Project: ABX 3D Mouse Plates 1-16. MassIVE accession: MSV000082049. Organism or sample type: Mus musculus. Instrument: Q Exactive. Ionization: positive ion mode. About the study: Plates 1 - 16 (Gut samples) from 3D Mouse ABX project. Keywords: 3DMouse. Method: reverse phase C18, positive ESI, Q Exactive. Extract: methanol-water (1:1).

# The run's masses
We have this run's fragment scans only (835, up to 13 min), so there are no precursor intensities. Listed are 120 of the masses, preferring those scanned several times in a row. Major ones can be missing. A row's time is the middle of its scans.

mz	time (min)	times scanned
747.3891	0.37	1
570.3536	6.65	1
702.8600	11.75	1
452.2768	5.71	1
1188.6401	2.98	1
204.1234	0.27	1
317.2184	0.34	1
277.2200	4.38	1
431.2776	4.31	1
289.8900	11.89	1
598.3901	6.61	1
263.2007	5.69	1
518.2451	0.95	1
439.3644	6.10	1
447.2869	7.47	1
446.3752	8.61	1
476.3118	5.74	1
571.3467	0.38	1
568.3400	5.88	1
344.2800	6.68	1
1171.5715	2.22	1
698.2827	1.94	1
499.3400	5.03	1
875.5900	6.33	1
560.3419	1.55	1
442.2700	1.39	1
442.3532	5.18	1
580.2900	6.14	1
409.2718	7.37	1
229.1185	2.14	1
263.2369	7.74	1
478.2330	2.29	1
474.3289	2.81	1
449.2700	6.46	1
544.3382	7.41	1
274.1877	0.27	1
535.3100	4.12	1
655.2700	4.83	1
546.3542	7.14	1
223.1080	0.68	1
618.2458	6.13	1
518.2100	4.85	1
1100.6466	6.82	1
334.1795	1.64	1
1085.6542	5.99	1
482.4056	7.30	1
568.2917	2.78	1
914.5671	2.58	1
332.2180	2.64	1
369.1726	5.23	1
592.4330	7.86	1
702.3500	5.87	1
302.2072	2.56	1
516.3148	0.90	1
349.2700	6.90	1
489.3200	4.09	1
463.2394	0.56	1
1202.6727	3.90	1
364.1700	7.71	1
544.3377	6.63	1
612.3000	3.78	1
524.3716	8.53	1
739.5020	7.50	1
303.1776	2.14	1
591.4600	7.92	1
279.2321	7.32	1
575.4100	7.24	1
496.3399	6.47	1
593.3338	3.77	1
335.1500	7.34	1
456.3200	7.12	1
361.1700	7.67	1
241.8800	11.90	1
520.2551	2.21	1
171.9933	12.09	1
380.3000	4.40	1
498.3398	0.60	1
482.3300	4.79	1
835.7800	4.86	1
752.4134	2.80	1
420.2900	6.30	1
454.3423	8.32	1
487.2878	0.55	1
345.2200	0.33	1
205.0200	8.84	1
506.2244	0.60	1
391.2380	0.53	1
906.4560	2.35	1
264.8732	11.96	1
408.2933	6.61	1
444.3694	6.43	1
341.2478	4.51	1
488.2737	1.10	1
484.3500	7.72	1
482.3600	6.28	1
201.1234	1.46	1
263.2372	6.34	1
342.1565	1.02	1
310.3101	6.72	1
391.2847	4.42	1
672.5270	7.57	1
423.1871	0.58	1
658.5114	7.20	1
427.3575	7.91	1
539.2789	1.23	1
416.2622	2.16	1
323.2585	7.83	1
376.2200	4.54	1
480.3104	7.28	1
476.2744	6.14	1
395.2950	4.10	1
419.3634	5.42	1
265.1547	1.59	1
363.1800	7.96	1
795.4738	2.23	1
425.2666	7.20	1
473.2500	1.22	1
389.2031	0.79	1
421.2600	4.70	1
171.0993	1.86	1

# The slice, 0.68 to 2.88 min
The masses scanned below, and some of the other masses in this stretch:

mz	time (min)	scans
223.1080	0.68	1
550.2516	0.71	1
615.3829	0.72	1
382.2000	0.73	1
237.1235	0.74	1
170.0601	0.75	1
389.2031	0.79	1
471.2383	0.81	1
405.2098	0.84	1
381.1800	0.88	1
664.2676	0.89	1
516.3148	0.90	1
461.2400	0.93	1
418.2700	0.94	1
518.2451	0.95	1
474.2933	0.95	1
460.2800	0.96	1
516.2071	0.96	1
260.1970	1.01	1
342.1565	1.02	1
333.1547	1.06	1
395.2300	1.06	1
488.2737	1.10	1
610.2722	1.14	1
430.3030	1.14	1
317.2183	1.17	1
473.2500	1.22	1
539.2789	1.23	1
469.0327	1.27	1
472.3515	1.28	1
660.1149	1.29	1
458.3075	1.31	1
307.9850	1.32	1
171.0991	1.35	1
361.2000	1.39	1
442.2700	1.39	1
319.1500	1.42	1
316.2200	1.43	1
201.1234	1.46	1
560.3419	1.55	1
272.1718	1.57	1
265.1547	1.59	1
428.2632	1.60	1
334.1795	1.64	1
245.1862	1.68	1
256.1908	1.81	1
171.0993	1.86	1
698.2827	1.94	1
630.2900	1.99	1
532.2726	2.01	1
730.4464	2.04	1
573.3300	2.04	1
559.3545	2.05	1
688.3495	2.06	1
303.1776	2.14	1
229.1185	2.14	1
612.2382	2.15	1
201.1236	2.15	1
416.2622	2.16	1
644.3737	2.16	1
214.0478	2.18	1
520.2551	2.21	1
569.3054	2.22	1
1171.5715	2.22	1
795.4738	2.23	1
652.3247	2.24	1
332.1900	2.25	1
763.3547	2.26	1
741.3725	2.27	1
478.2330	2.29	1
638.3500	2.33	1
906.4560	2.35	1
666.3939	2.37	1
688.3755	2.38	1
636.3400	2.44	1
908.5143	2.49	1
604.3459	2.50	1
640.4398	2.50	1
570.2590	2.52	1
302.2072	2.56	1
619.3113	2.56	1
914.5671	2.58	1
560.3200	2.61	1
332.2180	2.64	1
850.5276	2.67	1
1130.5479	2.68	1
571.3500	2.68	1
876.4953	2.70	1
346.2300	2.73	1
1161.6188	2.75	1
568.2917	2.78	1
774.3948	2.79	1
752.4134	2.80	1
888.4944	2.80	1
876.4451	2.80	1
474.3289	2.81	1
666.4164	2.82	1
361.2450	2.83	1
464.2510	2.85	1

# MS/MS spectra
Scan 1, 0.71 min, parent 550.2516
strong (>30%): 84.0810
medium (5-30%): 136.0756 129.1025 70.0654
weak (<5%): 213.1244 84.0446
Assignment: Best ion formula, uncertain: C23H37N5NaO9+. Another ion of the same compound would help confirm this. Estimated probability 0.52.
Fragment ions:
- 70.0654: C4H8N+
- 84.0446: C4H6NO+
- 84.0810: C5H10N+
- 129.1025: C6H13N2O+
- 136.0756: C8H10NO+

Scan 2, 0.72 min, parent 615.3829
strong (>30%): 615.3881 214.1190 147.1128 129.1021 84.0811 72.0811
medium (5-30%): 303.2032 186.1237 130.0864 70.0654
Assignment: The ion is C27H51N8O8+. Estimated probability 0.97.
Fragment ions:
- 70.0654: C4H8N+
- 72.0811: C4H10N+
- 84.0811: C5H10N+
- 129.1021: C6H13N2O+
- 130.0864: C6H12NO2+
- 147.1128: C6H15N2O2+
- 186.1237: C8H16N3O2+
- 214.1190: C9H16N3O3+
- 615.3881: precursor

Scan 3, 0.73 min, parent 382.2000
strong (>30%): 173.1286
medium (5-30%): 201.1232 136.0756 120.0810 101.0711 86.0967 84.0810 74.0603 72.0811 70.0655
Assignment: Small ions: 173.1286 C8H17N2O2+, 120.0810 C8H10N+, 101.0711 C4H9N2O+, 86.0967 C5H12N+, 84.0810 C5H10N+, 74.0603 C3H8NO+, 72.0811 C4H10N+, 70.0655 C4H8N+. Possible markers: 86.0967 (leucine or isoleucine immonium).

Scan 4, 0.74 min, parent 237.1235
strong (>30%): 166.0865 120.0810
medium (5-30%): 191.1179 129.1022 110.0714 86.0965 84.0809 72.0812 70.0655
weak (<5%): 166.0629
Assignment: Likely formula C12H16N2O3 ([M+H]+, ion C12H17N2O3+). Estimated probability 0.99.
Fragment ions:
- 70.0655: C4H8N+
- 72.0812: C4H10N+
- 84.0809: C5H10N+
- 86.0965: C5H12N+
- 120.0810: C8H10N+
- 129.1022: C6H13N2O+
- 166.0865: C9H12NO2+ loss of C3H5NO
- 191.1179: C11H15N2O+ loss of CH2O2
Candidates for C12H16N2O3 [M+H]+, with the chance of each:
- 0.26 Ala-phe, CC(N)C(=O)NC(Cc1ccccc1)C(=O)O
- 0.05 beta-Ala-Phe, NCCC(=O)NC(Cc1ccccc1)C(=O)O
- 0.03 2-[[2-(methylamino)acetyl]amino]-3-phenylpropanoic acid, CNCC(=O)NC(Cc1ccccc1)C(=O)O (in silico)
- 0.66 something else

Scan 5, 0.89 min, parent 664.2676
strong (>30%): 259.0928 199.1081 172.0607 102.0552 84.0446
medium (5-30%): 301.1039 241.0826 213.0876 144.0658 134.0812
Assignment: Likely formula C26H41N5O15 ([M+H]+, ion C26H42N5O15+). Estimated probability 0.93.
Fragment ions:
- 84.0446: C4H6NO+
- 102.0552: C4H8NO2+
- 134.0812: C5H12NO3+
- 144.0658: C6H10NO3+
- 172.0607: C7H10NO4+
- 199.1081: C9H15N2O3+
- 213.0876: C9H13N2O4+
- 241.0826: C10H13N2O5+
- 259.0928: C10H15N2O6+
- 301.1039: C12H17N2O7+
Candidates for C26H41N5O15 [M+H]+, with the chance of each:
- 0.12 COC(=O)C(NC(=O)C(NC(=O)C(CCC(=O)O)NC(=O)C(CCC(=O)O)NC(=O)C(CCC(=O)O)NC(C)=O)C(C)O)C(C)O (in silico)
- 0.88 something else

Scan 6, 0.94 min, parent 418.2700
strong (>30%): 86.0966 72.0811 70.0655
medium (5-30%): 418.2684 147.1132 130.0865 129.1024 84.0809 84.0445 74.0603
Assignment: Candidate ion formulas, none certain: C23H36N3O4+, score 0.90. The first would be C23H35N3O4 as [M+H]+. Under C23H36N3O4+: assigned product ions: 147.1132 C6H15N2O2+, 130.0865 C6H12NO2+, 129.1024 C6H13N2O+, 86.0966 C5H12N+, 84.0809 C5H10N+, 84.0445 C4H6NO+, 74.0603 C3H8NO+, 72.0811 C4H10N+, 70.0655 C4H8N+.

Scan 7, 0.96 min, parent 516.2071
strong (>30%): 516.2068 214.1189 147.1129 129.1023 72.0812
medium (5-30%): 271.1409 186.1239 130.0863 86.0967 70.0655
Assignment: Small ions: 147.1129 C6H15N2O2+, 130.0863 C6H12NO2+, 129.1023 C6H13N2O+, 86.0967 C5H12N+, 72.0812 C4H10N+, 70.0655 C4H8N+. Possible markers: 86.0967 (leucine or isoleucine immonium), 70.0655 (proline immonium).

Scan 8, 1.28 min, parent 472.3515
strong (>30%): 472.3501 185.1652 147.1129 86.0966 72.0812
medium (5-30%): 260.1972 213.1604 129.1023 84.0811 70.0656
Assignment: Likely formula C23H45N5O5 ([M+H]+, ion C23H46N5O5+). Estimated probability 0.93.
Fragment ions:
- 70.0656: C4H8N+
- 72.0812: C4H10N+
- 84.0811: C5H10N+
- 86.0966: C5H12N+
- 129.1023: C6H13N2O+
- 147.1129: C6H15N2O2+
- 185.1652: C10H21N2O+
- 213.1604: C11H21N2O2+
- 260.1972: C12H26N3O3+
- 472.3501: precursor

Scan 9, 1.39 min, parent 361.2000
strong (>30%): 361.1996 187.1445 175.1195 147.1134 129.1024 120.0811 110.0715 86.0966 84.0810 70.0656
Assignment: Tentatively tryptophylarginine, NC(N)=NCCCC(NC(=O)C(N)Cc1c[nH]c2ccccc12)C(=O)O or a related isomer (C17H24N6O3, [M+H]+). Estimated probability 0.51.
Fragment ions:
- 70.0656: C4H8N+
- 84.0810: C5H10N+
- 86.0966: C5H12N+
- 110.0715: C5H8N3+
- 120.0811: C8H10N+
- 129.1024: C6H13N2O+
- 147.1134: C6H15N2O2+
- 175.1195: C6H15N4O2+
- 187.1445: C9H19N2O2+
- 361.1996: precursor
Candidates for C17H24N6O3 [M+H]+, with the chance of each:
- 0.39 tryptophylarginine, NC(N)=NCCCC(NC(=O)C(N)Cc1c[nH]c2ccccc12)C(=O)O
- 0.03 N=C(N)NCCCC(N)C(=O)NC(Cc1c[nH]c2ccccc12)C(=O)O
- 0.58 something else

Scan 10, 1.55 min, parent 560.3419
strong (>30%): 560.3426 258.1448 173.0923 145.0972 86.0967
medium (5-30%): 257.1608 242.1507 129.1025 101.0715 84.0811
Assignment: Likely formula C24H45N7O8 ([M+H]+, ion C24H46N7O8+). Estimated probability 0.89.
Fragment ions:
- 84.0811: C5H10N+
- 86.0967: C5H12N+
- 101.0715: C4H9N2O+
- 129.1025: C6H13N2O+
- 145.0972: C6H13N2O2+
- 173.0923: C7H13N2O3+
- 242.1507: C11H20N3O3+
- 257.1608: C11H21N4O3+
- 258.1448: C11H20N3O4+
- 560.3426: precursor

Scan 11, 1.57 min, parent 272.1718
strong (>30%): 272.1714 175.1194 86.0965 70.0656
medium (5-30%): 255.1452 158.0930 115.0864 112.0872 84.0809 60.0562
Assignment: Likely formula C11H21N5O3 ([M+H]+, ion C11H22N5O3+). Estimated probability 0.99. Likely class: Carboxylic acids and derivatives.
Fragment ions:
- 70.0656: C4H8N+
- 84.0809: C5H10N+
- 86.0965: C5H12N+
- 112.0872: C5H10N3+
- 115.0864: C5H11N2O+
- 158.0930: C6H12N3O2+
- 175.1194: C6H15N4O2+ loss of C5H7NO
- 255.1452: C11H19N4O3+ loss of NH3
- 272.1714: precursor
Candidates for C11H21N5O3 [M+H]+, with the chance of each:
- 0.17 NC(N)=NCCCC(N)C(=O)OC(=O)C1CCCN1
- 0.08 NC(N)=NCCCC(N)C(=O)N1CCCC1C(=O)O
- 0.03 Prolylarginine, N=C(N)NCCCC(NC(=O)C1CCCN1)C(=O)O
- 0.72 something else

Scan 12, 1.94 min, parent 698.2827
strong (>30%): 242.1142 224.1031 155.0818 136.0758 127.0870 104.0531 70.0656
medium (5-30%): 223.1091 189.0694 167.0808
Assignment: Small ions: 155.0818 C7H11N2O2+, 136.0758 C8H10NO+, 127.0870 C6H11N2O+, 70.0656 C4H8N+. Possible markers: 136.0758 (tyrosine immonium), 70.0656 (proline immonium).

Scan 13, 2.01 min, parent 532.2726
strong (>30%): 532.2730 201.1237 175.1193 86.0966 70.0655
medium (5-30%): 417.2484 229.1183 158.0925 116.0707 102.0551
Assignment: Ion C21H38N7O9+; neutral C21H37N7O9, RDBE 7; structure open.
Fragment ions:
- 70.0655: C4H8N+
- 86.0966: C5H12N+
- 102.0551: C4H8NO2+
- 116.0707: C5H10NO2+
- 158.0925: C6H12N3O2+
- 175.1193: C6H15N4O2+
- 201.1237: C9H17N2O3+
- 229.1183: C10H17N2O4+
- 532.2730: precursor

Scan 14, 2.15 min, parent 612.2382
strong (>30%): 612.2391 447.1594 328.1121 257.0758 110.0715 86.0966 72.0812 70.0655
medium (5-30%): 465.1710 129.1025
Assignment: Likely formula C26H35N7O9 ([M+Na]+, ion C26H35N7NaO9+). Another ion of the same compound would help confirm this. Estimated probability 0.81.
Fragment ions:
- 70.0655: C4H8N+
- 72.0812: C4H10N+
- 86.0966: C5H12N+
- 110.0715: C5H8N3+
- 129.1025: C6H13N2O+
- 447.1594: C17H24N6NaO7+
- 465.1710: C17H26N6NaO8+
- 612.2391: precursor

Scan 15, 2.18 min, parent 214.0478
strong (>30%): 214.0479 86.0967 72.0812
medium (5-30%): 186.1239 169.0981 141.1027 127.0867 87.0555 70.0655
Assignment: Best ion formula, uncertain: C10H9NNaO3+. Another ion of the same compound would help confirm this. Much of the strong signal is not assigned to this ion.

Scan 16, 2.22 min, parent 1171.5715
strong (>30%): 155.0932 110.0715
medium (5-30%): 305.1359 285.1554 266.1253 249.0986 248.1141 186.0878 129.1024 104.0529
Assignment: Small ions: 129.1024 C6H13N2O+, 110.0715 C5H8N3+. Possible markers: 110.0715 (histidine immonium).

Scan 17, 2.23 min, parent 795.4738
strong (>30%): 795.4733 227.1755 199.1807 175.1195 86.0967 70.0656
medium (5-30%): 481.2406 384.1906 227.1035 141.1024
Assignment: Best ion formula, uncertain: C36H63N10O10+. Another ion of the same compound would help confirm this. Estimated probability 0.64.
Fragment ions:
- 70.0656: C4H8N+
- 86.0967: C5H12N+
- 141.1024: C7H13N2O+
- 175.1195: C6H15N4O2+
- 199.1807: C11H23N2O+
- 227.1755: C12H23N2O2+
- 384.1906: C17H22N9O2+
- 481.2406: C21H33N6O7+
- 795.4733: precursor

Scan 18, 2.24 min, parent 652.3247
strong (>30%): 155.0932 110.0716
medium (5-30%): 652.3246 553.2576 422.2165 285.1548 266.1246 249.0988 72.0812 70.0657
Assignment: Small ions: 155.0932 C6H11N4O+, 110.0716 C5H8N3+, 72.0812 C4H10N+, 70.0657 C4H8N+. Possible markers: 110.0716 (histidine immonium).

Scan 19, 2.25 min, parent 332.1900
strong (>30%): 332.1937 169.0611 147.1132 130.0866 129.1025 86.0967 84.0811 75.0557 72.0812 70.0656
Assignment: Small ions: 147.1132 C6H15N2O2+, 130.0866 C6H12NO2+, 129.1025 C6H13N2O+, 86.0967 C5H12N+, 84.0811 C5H10N+, 75.0557 C2H7N2O+, 72.0812 C4H10N+, 70.0656 C4H8N+. Possible markers: 86.0967 (leucine or isoleucine immonium), 84.0811 (lysine or pipecolate immonium), 70.0656 (proline immonium).

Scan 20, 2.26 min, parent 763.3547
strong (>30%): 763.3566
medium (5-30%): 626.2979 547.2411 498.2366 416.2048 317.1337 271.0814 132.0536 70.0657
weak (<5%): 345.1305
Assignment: Likely formula C31H52N10O9S ([M+Na]+, ion C31H52N10NaO9S+). Estimated probability 0.74. Likely class: Carboxylic acids and derivatives. Another ion of the same compound would help confirm this.
Fragment ions:
- 70.0657: C4H8N+
- 132.0536: C5H7N3Na+
- 763.3566: precursor

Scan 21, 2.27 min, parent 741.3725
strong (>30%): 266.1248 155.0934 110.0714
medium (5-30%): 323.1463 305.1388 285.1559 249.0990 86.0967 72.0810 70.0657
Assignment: Appears at about the same time as scan 20, and together they fit one molecule, C31H52N10O9S, as [M+Na]+ there and [M+H]+ here. That would make the ion C31H53N10O9S+.
Fragment ions:
- 70.0657: C4H8N+
- 72.0810: C4H10N+
- 86.0967: C5H12N+
- 110.0714: C5H8N3+
- 155.0934: C6H11N4O+

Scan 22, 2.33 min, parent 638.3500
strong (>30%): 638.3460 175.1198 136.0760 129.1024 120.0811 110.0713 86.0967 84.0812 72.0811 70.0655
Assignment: Best ion formula, uncertain: C27H49N7NaO9+. Another ion of the same compound would help confirm this. Estimated probability 0.70.
Fragment ions:
- 70.0655: C4H8N+
- 72.0811: C4H10N+
- 84.0812: C5H10N+
- 86.0967: C5H12N+
- 110.0713: C5H8N3+
- 120.0811: C8H10N+
- 129.1024: C6H13N2O+
- 136.0760: C8H10NO+
- 175.1198: C6H15N4O2+
- 638.3460: precursor

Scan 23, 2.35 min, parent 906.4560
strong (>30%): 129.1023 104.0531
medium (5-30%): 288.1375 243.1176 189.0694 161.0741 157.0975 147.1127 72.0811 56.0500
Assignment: Small ions: 157.0975 C7H13N2O2+, 147.1127 C6H15N2O2+, 129.1023 C6H13N2O+, 72.0811 C4H10N+, 56.0500 C3H6N+.

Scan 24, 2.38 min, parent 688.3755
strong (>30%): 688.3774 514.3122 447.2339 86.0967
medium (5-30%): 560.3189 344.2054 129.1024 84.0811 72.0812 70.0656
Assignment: Likely formula C30H51N9O8 ([M+Na]+, ion C30H51N9NaO8+). Estimated probability 0.90.
Fragment ions:
- 70.0656: C4H8N+
- 72.0812: C4H10N+
- 84.0811: C5H10N+
- 86.0967: C5H12N+
- 129.1024: C6H13N2O+
- 688.3774: precursor

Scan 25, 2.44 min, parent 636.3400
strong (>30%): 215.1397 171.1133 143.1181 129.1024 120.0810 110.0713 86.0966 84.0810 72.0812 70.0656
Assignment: Best ion formula, uncertain: C26H50N7O9S+. Another ion of the same compound would help confirm this. Estimated probability 0.59.
Fragment ions:
- 70.0656: C4H8N+
- 72.0812: C4H10N+
- 84.0810: C5H10N+
- 86.0966: C5H12N+
- 110.0713: C5H8N3+
- 120.0810: C8H10N+
- 129.1024: C6H13N2O+
- 143.1181: C7H15N2O+
- 171.1133: C8H15N2O2+
- 215.1397: C10H19N2O3+

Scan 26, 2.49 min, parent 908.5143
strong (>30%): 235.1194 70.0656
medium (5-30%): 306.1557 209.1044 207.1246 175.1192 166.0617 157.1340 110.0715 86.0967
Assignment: Small ions: 157.1340 C8H17N2O+, 110.0715 C5H8N3+, 86.0967 C5H12N+, 70.0656 C4H8N+. Possible markers: 110.0715 (histidine immonium), 70.0656 (proline immonium).

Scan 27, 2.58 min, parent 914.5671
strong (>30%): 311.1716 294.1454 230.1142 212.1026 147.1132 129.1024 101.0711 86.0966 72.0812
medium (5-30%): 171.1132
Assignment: Best ion formula, uncertain: C41H76N11O12+. Estimated probability 0.69.
Fragment ions:
- 72.0812: C4H10N+
- 86.0966: C5H12N+
- 101.0711: C4H9N2O+
- 129.1024: C6H13N2O+
- 147.1132: C6H15N2O2+
- 171.1132: C8H15N2O2+
- 212.1026: C9H14N3O3+
- 230.1142: C9H16N3O4+

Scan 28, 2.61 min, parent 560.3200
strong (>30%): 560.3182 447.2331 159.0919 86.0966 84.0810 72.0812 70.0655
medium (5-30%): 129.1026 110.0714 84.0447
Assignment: Likely formula C25H43N7O6 ([M+Na]+, ion C25H43N7NaO6+). Another ion of the same compound would help confirm this. Estimated probability 0.76.
Fragment ions:
- 70.0655: C4H8N+
- 72.0812: C4H10N+
- 84.0447: C4H6NO+
- 84.0810: C5H10N+
- 86.0966: C5H12N+
- 110.0714: C5H8N3+
- 129.1026: C6H13N2O+
- 159.0919: C10H11N2+
- 447.2331: C19H32N6NaO5+
- 560.3182: precursor

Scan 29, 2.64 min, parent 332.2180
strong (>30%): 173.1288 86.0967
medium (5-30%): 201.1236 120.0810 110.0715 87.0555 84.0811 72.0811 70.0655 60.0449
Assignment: Likely formula C15H29N3O5 ([M+H]+, ion C15H30N3O5+). Estimated probability 0.97. Likely class: Carboxylic acids and derivatives.
Fragment ions:
- 60.0449: C2H6NO+
- 70.0655: C4H8N+
- 72.0811: C4H10N+
- 84.0811: C5H10N+
- 86.0967: C5H12N+
- 87.0555: C3H7N2O+
- 110.0715: C5H8N3+
- 120.0810: C8H10N+
- 173.1288: C8H17N2O2+
- 201.1236: C9H17N2O3+
Candidates for C15H29N3O5 [M+H]+, with the chance of each:
- 0.16 Ser-Ile-Ile, CCC(C)C(NC(=O)C(NC(=O)C(N)CO)C(C)CC)C(=O)O
- 0.10 Ser-Ile-Leu, CCC(C)C(NC(=O)C(N)CO)C(=O)NC(CC(C)C)C(=O)O
- 0.04 Ser-Leu-Leu, CC(C)CC(NC(=O)C(CC(C)C)NC(=O)C(N)CO)C(=O)O
- 0.04 Ser-Leu-Ile, CCC(C)C(NC(=O)C(CC(C)C)NC(=O)C(N)CO)C(=O)O
- 0.66 something else

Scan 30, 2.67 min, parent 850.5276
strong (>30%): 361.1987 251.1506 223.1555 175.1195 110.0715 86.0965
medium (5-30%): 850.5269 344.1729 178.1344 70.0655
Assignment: Small ions: 110.0715 C5H8N3+, 86.0965 C5H12N+, 70.0655 C4H8N+. Possible markers: 110.0715 (histidine immonium), 86.0965 (leucine or isoleucine immonium), 70.0655 (proline immonium).

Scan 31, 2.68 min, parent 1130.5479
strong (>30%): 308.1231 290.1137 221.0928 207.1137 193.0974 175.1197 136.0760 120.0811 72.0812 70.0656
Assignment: Small ions: 136.0760 C8H10NO+, 120.0811 C8H10N+, 72.0812 C4H10N+, 70.0656 C4H8N+. Possible markers: 136.0760 (tyrosine immonium), 120.0811 (phenylalanine immonium), 70.0656 (proline immonium).

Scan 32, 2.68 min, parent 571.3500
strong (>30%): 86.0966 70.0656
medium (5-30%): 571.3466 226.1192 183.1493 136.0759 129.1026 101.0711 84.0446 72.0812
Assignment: Small ions: 136.0759 C8H10NO+, 129.1026 C6H13N2O+, 101.0711 C4H9N2O+, 86.0966 C5H12N+, 84.0446 C4H6NO+, 72.0812 C4H10N+, 70.0656 C4H8N+. Possible markers: 86.0966 (leucine or isoleucine immonium), 84.0446 (glutamate or glutamine fragment), 70.0656 (proline immonium). Candidate ion formulas, none certain: C31H47N4O6+, score 0.12.

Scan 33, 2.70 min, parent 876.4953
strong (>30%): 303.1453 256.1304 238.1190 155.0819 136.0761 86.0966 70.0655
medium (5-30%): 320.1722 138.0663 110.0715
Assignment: Small ions: 155.0819 C7H11N2O2+, 138.0663 C6H8N3O+, 136.0761 C8H10NO+, 110.0715 C5H8N3+, 86.0966 C5H12N+, 70.0655 C4H8N+. Possible markers: 136.0761 (tyrosine immonium), 110.0715 (histidine immonium), 86.0966 (leucine or isoleucine immonium).

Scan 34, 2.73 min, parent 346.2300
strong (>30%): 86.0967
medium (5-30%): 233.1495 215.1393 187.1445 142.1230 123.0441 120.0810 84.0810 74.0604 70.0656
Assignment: Small ions: 142.1230 C8H16NO+, 123.0441 C7H7O2+, 120.0810 C8H10N+, 86.0967 C5H12N+, 84.0810 C5H10N+, 74.0604 C3H8NO+, 70.0656 C4H8N+. Possible markers: 120.0810 (phenylalanine immonium), 86.0967 (leucine or isoleucine immonium), 70.0656 (proline immonium).

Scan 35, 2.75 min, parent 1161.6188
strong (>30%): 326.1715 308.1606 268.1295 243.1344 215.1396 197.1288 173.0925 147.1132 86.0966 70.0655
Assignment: Best ion formula, uncertain: C50H89N12O17S+. Estimated probability 0.53.
Fragment ions:
- 70.0655: C4H8N+
- 86.0966: C5H12N+
- 147.1132: C6H15N2O2+
- 173.0925: C7H13N2O3+
- 215.1396: C10H19N2O3+

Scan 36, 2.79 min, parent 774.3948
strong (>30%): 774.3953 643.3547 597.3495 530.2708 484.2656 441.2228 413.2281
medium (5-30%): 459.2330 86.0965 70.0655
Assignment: Small ions: 86.0965 C5H12N+, 70.0655 C4H8N+. Possible markers: 86.0965 (leucine or isoleucine immonium), 70.0655 (proline immonium).

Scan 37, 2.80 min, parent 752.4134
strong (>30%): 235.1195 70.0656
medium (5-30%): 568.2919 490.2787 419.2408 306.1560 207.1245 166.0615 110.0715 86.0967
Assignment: Small ions: 110.0715 C5H8N3+, 86.0967 C5H12N+, 70.0656 C4H8N+. Possible markers: 110.0715 (histidine immonium), 70.0656 (proline immonium).

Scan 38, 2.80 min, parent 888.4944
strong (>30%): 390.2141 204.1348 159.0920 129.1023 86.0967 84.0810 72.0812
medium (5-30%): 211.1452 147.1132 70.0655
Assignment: Best ion formula, uncertain: C41H66N11O11+. Estimated probability 0.65.
Fragment ions:
- 70.0655: C4H8N+
- 72.0812: C4H10N+
- 84.0810: C5H10N+
- 86.0967: C5H12N+
- 129.1023: C6H13N2O+
- 147.1132: C6H15N2O2+
- 159.0920: C10H11N2+
- 204.1348: C8H18N3O3+
- 211.1452: C11H19N2O2+

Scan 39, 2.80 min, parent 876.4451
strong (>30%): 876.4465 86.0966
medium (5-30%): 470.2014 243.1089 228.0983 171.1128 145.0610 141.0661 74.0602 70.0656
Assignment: Small ions: 145.0610 C5H9N2O3+, 141.0661 C6H9N2O2+, 86.0966 C5H12N+, 74.0602 C3H8NO+, 70.0656 C4H8N+. Possible markers: 70.0656 (proline immonium).

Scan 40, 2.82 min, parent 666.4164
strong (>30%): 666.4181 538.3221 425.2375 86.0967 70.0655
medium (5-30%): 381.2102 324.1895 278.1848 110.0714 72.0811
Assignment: Likely formula C30H57N7O8 ([M+Na]+, ion C30H57N7NaO8+). Another ion of the same compound would help confirm this. Estimated probability 0.90.
Fragment ions:
- 70.0655: C4H8N+
- 72.0811: C4H10N+
- 86.0967: C5H12N+
- 110.0714: C5H8N3+
- 278.1848: C13H25N3NaO2+
- 666.4181: precursor

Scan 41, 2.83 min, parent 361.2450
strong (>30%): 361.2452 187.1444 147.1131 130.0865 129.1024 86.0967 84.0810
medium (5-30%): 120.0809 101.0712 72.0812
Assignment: Likely formula C16H32N4O5 ([M+H]+, ion C16H33N4O5+). Estimated probability 0.99. Likely class: Polypeptides.
Fragment ions:
- 72.0812: C4H10N+
- 84.0810: C5H10N+
- 86.0967: C5H12N+
- 101.0712: C4H9N2O+
- 120.0809: C8H10N+
- 129.1024: C6H13N2O+
- 130.0865: C6H12NO2+
- 147.1131: C6H15N2O2+
- 187.1444: C9H19N2O2+
- 361.2452: precursor
Candidates for C16H32N4O5 [M+H]+, with the chance of each:
- 0.18 threonylisoleucyllysine, CCC(C)C(NC(=O)C(N)C(C)O)C(=O)NC(CCCCN)C(=O)O
- 0.05 threonylleucyllysine, CC(C)CC(NC(=O)C(N)C(C)O)C(=O)NC(CCCCN)C(=O)O
- 0.77 something else

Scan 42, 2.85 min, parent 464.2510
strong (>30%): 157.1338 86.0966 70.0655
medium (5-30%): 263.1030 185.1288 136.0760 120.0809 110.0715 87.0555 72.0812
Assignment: Best ion formula, uncertain: C22H34N5O6+. This spectrum alone may not be enough to confirm it. Estimated probability 0.56.
Fragment ions:
- 70.0655: C4H8N+
- 72.0812: C4H10N+
- 86.0966: C5H12N+
- 87.0555: C3H7N2O+
- 110.0715: C5H8N3+
- 120.0809: C8H10N+
- 136.0760: C8H10NO+
- 157.1338: C8H17N2O+
- 185.1288: C9H17N2O2+
- 263.1030: C13H15N2O4+
Candidates for C22H33N5O6 [M+H]+, with the chance of each:
- 0.39 NCC(=O)N1CCCC1C(=O)N1CCCC1C(=O)N1CCCC1C(=O)N1CCCC1C(=O)O
- 0.61 something else

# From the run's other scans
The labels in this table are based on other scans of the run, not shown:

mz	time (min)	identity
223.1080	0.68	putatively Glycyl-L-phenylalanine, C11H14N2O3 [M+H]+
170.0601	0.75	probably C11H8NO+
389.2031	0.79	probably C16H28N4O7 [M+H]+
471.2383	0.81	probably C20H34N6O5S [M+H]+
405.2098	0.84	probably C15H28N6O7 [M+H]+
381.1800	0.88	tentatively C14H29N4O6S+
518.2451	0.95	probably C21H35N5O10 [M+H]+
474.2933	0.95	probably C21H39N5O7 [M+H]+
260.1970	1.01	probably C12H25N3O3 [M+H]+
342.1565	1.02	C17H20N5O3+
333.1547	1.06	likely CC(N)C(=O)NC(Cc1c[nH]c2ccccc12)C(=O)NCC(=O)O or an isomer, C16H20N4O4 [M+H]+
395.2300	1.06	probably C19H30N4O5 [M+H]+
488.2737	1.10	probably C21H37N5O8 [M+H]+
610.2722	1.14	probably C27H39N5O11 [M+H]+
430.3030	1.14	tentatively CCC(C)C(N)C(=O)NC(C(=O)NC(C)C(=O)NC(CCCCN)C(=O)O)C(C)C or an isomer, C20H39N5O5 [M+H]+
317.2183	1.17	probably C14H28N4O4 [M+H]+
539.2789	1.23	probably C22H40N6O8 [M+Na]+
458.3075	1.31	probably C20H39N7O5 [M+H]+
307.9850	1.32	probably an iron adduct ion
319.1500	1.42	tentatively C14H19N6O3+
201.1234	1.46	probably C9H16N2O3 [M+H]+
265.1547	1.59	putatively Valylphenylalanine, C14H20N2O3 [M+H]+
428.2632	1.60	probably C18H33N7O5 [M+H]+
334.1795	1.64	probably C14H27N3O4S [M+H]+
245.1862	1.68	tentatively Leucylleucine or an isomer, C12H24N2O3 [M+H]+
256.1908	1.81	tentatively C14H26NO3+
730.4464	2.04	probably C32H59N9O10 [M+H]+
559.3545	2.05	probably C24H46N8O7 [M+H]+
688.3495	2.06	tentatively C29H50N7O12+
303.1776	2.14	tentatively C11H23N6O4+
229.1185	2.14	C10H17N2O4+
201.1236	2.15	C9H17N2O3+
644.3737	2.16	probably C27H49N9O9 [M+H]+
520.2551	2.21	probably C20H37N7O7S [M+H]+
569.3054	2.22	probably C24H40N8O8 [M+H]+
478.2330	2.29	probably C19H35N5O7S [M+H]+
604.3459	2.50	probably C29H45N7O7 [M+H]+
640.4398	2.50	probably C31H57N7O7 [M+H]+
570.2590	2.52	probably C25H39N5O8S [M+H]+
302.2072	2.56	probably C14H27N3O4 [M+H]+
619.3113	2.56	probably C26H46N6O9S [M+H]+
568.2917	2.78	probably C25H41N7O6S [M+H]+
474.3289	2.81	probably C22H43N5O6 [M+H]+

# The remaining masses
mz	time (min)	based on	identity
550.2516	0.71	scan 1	tentatively C23H37N5NaO9+
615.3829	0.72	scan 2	C27H51N8O8+
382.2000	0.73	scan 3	unassigned
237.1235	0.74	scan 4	probably C12H16N2O3 [M+H]+
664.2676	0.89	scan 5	probably C26H41N5O15 [M+H]+
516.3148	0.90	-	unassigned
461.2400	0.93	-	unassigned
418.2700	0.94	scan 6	unassigned
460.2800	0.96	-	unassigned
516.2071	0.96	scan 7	unassigned
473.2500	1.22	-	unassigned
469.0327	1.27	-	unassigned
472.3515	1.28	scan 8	probably C23H45N5O5 [M+H]+
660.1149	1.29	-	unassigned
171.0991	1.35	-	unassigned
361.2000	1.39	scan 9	tentatively tryptophylarginine or an isomer, C17H24N6O3 [M+H]+
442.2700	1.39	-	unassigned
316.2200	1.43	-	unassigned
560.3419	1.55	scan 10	probably C24H45N7O8 [M+H]+
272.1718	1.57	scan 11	probably C11H21N5O3 [M+H]+
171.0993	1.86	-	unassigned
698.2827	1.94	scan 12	unassigned
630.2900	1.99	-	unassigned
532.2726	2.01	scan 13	C21H38N7O9+
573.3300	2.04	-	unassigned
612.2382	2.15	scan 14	probably C26H35N7O9 [M+Na]+
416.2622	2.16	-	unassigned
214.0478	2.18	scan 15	tentatively C10H9NNaO3+ (the spectrum may be mixed)
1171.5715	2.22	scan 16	unassigned
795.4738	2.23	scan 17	tentatively C36H63N10O10+
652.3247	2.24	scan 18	unassigned
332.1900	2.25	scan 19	unassigned
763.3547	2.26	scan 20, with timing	probably [M+Na]+ of the molecule that gives 741.3725 (C31H52N10O9S)
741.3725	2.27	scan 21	probably C31H52N10O9S [M+H]+
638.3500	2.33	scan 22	tentatively C27H49N7NaO9+
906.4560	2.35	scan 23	unassigned
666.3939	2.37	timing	probably [M+H]+ of the molecule that gives 688.3755 (C30H51N9O8)
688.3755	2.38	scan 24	probably C30H51N9O8 [M+Na]+
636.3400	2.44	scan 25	tentatively C26H50N7O9S+
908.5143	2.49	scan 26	unassigned
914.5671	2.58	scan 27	tentatively C41H76N11O12+
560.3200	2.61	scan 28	probably C25H43N7O6 [M+Na]+
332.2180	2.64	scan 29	probably C15H29N3O5 [M+H]+
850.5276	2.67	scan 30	unassigned
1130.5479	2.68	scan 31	unassigned
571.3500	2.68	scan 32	unassigned
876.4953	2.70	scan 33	unassigned
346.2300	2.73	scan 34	unassigned
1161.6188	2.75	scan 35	tentatively C50H89N12O17S+
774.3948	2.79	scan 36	unassigned
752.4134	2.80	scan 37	unassigned
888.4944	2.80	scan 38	tentatively C41H66N11O11+
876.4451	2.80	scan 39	unassigned
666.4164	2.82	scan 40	probably C30H57N7O8 [M+Na]+
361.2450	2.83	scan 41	probably C16H32N4O5 [M+H]+
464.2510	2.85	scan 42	tentatively C22H34N5O6+

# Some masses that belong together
- At 2.27 min, 2 masses probably come from one molecule, C31H52N10O9S: 741.3725 [M+H]+ and 763.3547 [M+Na]+.
- At 2.38 min, 2 masses probably come from one molecule, C30H51N9O8: 688.3755 [M+Na]+ and 666.3939 [M+H]+.